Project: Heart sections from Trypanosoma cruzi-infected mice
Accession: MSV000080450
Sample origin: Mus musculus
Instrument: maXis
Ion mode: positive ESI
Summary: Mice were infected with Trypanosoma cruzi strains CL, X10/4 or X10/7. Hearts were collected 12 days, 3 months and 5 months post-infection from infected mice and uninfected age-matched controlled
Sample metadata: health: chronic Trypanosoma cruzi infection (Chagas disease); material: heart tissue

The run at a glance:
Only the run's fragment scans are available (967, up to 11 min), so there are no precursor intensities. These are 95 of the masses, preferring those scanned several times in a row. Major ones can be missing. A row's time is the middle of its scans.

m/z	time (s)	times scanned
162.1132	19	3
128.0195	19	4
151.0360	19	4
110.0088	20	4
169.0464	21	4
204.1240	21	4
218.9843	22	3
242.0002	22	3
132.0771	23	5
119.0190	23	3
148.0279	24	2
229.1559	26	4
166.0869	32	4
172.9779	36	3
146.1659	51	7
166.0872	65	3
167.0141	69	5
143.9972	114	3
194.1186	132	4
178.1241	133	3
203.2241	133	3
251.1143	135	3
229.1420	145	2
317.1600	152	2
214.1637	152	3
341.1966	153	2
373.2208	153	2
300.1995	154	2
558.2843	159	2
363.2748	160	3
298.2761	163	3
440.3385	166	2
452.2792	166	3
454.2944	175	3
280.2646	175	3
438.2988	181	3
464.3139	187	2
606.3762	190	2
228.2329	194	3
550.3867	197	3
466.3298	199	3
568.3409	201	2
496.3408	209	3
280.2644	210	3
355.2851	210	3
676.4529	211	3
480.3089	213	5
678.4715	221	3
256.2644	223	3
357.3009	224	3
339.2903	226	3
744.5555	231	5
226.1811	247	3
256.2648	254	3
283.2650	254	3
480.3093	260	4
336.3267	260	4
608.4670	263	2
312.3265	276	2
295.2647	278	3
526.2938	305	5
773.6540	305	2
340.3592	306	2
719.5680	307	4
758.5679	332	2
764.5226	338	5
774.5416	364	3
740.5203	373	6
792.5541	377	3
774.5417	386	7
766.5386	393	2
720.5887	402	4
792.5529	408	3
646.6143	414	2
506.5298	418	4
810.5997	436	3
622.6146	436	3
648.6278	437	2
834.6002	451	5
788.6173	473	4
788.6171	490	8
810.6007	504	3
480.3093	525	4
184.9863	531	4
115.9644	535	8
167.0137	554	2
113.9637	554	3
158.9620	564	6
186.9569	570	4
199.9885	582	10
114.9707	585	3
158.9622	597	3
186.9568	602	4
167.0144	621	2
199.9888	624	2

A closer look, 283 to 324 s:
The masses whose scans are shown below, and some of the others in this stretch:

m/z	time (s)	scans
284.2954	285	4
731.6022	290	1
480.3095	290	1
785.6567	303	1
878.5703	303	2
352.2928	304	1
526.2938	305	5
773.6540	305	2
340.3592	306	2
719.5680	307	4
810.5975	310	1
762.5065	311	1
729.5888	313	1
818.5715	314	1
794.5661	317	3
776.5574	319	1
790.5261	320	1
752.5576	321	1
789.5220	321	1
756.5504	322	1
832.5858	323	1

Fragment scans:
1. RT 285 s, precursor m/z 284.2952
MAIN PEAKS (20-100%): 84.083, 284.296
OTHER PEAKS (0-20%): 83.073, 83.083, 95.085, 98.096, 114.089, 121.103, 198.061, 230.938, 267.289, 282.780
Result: C18H38NO+; most likely C18H37NO as [M+H]+. No structure assigned.

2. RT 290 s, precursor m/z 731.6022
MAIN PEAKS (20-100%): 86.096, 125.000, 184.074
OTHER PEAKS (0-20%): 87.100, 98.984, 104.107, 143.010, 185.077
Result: SM 36:1;O2, C41H83N2O6P, [M+H]+; sphingomyelin by its class-specific fragments.
Fragment ions:
  86.096: C5H12N+

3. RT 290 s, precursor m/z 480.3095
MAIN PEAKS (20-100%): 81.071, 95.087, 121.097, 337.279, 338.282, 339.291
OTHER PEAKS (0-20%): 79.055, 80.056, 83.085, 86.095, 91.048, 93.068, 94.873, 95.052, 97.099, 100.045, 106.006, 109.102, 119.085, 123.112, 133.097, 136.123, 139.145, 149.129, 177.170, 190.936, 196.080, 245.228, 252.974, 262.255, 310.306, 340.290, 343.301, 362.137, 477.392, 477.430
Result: Fragments are those of a lysophosphatidylethanolamine. Mass fits LPE 18:1, C23H46NO7P, as [M+H]+. The chain is known only by its carbons and double bonds.
Fragment ions:
  79.055: C6H7+
  81.071: C6H9+
  83.085: C6H11+
  95.087: C7H11+
  109.102: C8H13+
  119.085: C9H11+
  245.228: C18H29+
  338.282: C17H41NO3P+
  339.291: C21H39O3+

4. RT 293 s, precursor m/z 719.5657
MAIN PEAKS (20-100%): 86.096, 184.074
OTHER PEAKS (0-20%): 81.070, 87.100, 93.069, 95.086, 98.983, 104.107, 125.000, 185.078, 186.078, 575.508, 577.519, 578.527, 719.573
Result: C39H80N2O7P+; most likely C39H79N2O7P as [M+H]+. No structure assigned.
Fragment ions:
  86.096: C5H12N+
  719.573: C39H80N2O7P+ precursor

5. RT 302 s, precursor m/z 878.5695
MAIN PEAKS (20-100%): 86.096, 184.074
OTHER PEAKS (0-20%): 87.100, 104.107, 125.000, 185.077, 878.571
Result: PC 44:12, C52H80NO8P, [M+H]+; phosphatidylcholine by its class-specific fragments. Sum composition; the individual chains are not resolved.
Fragment ions:
  86.096: C5H12N+
  878.571: C52H81NO8P+ precursor

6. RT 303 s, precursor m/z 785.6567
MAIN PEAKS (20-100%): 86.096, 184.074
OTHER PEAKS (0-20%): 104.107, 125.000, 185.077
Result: Fragments are those of a sphingomyelin. Mass fits SM 40:2;O2, C45H89N2O6P, as [M+H]+.
Fragment ions:
  86.096: C5H12N+

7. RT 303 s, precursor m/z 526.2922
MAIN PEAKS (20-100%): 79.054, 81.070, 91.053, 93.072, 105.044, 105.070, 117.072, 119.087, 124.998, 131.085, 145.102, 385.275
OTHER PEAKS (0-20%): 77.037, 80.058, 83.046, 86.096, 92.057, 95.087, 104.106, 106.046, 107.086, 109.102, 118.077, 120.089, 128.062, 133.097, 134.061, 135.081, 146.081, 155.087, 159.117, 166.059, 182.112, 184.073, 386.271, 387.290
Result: Composition C27H45NO7P+; not identified further. Likely class: Glycerophospholipids.
Fragment ions:
  77.037: C6H5+
  79.054: C6H7+
  81.070: C6H9+
  86.096: C5H12N+
  91.053: C7H7+
  95.087: C7H11+
  104.106: C5H14NO+
  105.070: C8H9+
  107.086: C8H11+
  109.102: C8H13+
  119.087: C9H11+
  131.085: C10H11+
  134.061: C8H8NO+
  135.081: C9H11O+
  145.102: C11H13+
  146.081: C6H12NO3+
  159.117: C12H15+
  385.275: C25H37O3+
  386.271: C24H36NO3+
  387.290: C25H39O3+

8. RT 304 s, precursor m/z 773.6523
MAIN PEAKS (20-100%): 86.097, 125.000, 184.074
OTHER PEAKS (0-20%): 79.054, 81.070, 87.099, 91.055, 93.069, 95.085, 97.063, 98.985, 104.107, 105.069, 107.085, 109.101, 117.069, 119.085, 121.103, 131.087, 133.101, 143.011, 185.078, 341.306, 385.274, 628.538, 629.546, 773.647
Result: Level 3: SM 39:1;O2 | C44H89N2O6P | [M+H]+. Sum composition; the individual chains are not resolved.
Fragment ions:
  79.054: C6H7+
  86.097: C5H12N+
  91.055: C7H7+
  773.647: C44H90N2O6P+ precursor

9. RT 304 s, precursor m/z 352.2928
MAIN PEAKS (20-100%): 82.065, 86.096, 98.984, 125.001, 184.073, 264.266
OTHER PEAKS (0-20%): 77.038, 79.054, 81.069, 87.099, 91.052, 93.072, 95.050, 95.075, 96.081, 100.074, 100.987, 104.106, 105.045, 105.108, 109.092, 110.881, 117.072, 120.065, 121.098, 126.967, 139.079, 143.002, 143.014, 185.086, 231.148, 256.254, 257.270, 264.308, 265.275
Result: By mass alone: 120.065 C4H10NO3+, 104.106 C5H14NO+, 96.081 C6H10N+, 86.096 C5H12N+, 82.065 C5H8N+.

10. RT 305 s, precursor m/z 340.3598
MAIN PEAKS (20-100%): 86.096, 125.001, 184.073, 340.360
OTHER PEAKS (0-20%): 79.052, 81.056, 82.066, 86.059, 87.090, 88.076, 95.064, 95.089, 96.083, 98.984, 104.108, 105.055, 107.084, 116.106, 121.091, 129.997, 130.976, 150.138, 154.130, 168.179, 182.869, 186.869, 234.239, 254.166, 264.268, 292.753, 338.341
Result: By mass alone: 104.108 C5H14NO+, 88.076 C4H10NO+, 86.096 C5H12N+, 86.059 C4H8NO+, 82.066 C5H8N+.

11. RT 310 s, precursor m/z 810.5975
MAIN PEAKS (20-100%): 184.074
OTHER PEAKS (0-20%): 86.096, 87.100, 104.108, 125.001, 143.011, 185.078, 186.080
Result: Level 3: PC 38:4 | C46H84NO8P | [M+H]+. Sum composition; the individual chains are not resolved.
Fragment ions:
  86.096: C5H12N+

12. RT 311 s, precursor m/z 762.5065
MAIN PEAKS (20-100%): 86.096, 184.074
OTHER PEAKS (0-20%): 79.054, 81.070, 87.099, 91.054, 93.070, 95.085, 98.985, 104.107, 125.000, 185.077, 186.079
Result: Tentative composition C41H74NNaO8P+. Likely class: Glycerophospholipids.
Fragment ions:
  86.096: C5H12N+

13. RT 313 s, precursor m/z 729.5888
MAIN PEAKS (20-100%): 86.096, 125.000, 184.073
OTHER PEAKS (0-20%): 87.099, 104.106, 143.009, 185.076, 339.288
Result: Lipid: SM 36:2;O2 (C41H81N2O6P, [M+H]+). Sum composition; the individual chains are not resolved.
Fragment ions:
  86.096: C5H12N+

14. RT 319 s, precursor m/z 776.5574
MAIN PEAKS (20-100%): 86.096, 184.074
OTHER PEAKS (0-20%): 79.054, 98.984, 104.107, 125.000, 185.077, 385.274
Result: Composition C45H79NO7P+; not identified further. Likely class: Glycerophospholipids.
Fragment ions:
  86.096: C5H12N+

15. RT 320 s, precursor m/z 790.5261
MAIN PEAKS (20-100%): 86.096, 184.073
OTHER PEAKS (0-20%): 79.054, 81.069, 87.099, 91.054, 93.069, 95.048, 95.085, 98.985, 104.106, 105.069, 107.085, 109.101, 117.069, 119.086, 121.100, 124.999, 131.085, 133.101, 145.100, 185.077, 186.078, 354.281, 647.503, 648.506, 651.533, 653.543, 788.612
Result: Tentative composition C41H77NO11P+.
Fragment ions:
  79.054: C6H7+
  81.069: C6H9+
  86.096: C5H12N+
  91.054: C7H7+
  93.069: C7H9+
  95.085: C7H11+

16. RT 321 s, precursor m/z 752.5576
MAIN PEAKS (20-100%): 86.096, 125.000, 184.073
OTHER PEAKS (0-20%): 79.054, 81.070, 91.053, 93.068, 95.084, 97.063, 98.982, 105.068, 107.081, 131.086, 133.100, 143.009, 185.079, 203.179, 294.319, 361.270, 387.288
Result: Composition C43H79NO7P+; not identified further. Likely class: Glycerophospholipids.
Fragment ions:
  79.054: C6H7+
  86.096: C5H12N+

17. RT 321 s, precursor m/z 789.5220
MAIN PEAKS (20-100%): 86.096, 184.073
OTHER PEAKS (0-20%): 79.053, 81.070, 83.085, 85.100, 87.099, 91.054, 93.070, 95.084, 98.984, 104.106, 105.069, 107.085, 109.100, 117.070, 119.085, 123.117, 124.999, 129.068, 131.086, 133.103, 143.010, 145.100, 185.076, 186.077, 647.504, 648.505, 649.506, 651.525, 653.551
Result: Tentative composition C45H75NO8P+. The selected precursor is its M+1 isotope peak.

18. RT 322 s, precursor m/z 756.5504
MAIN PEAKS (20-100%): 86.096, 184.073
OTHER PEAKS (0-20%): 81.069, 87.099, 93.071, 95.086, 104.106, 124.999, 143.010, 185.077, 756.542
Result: Level 3: PC 34:3 | C42H78NO8P | [M+H]+.
Fragment ions:
  86.096: C5H12N+

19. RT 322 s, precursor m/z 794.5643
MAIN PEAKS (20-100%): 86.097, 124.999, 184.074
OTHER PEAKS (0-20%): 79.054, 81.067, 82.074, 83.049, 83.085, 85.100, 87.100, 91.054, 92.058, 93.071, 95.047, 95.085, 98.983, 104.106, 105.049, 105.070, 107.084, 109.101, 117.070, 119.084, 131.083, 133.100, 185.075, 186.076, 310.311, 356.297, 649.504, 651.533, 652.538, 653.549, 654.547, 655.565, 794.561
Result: Composition C45H81NO8P+; not identified further. Likely class: Glycerophospholipids.
Fragment ions:
  79.054: C6H7+
  83.085: C6H11+
  86.097: C5H12N+
  91.054: C7H7+
  95.085: C7H11+
  653.549: C43H73O4+
  794.561: C45H81NO8P+ precursor

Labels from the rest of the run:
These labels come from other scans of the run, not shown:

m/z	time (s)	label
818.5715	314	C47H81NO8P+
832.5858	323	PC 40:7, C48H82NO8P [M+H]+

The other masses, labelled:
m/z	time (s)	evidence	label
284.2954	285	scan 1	probably C18H37NO [M+H]+
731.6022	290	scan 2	SM 36:1;O2, C41H83N2O6P [M+H]+
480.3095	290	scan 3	LPE 18:1, C23H46NO7P [M+H]+
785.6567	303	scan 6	SM 40:2;O2, C45H89N2O6P [M+H]+
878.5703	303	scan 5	PC 44:12, C52H80NO8P [M+H]+
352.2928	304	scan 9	unknown
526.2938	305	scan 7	C27H45NO7P+
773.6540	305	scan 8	SM 39:1;O2, C44H89N2O6P [M+H]+
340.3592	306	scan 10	unknown
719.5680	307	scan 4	probably C39H79N2O7P [M+H]+
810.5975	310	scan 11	PC 38:4, C46H84NO8P [M+H]+
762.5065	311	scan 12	tentatively C41H74NNaO8P+
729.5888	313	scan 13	SM 36:2;O2, C41H81N2O6P [M+H]+
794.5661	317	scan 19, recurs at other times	C45H81NO8P+ (perhaps background, or a peak's tail)
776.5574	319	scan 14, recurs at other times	C45H79NO7P+ (perhaps background, or a peak's tail)
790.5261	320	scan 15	tentatively C41H77NO11P+
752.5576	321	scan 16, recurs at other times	C43H79NO7P+ (perhaps background, or a peak's tail)
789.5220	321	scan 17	perhaps an isotope peak of C45H75NO8P+
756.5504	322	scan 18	PC 34:3, C42H78NO8P [M+H]+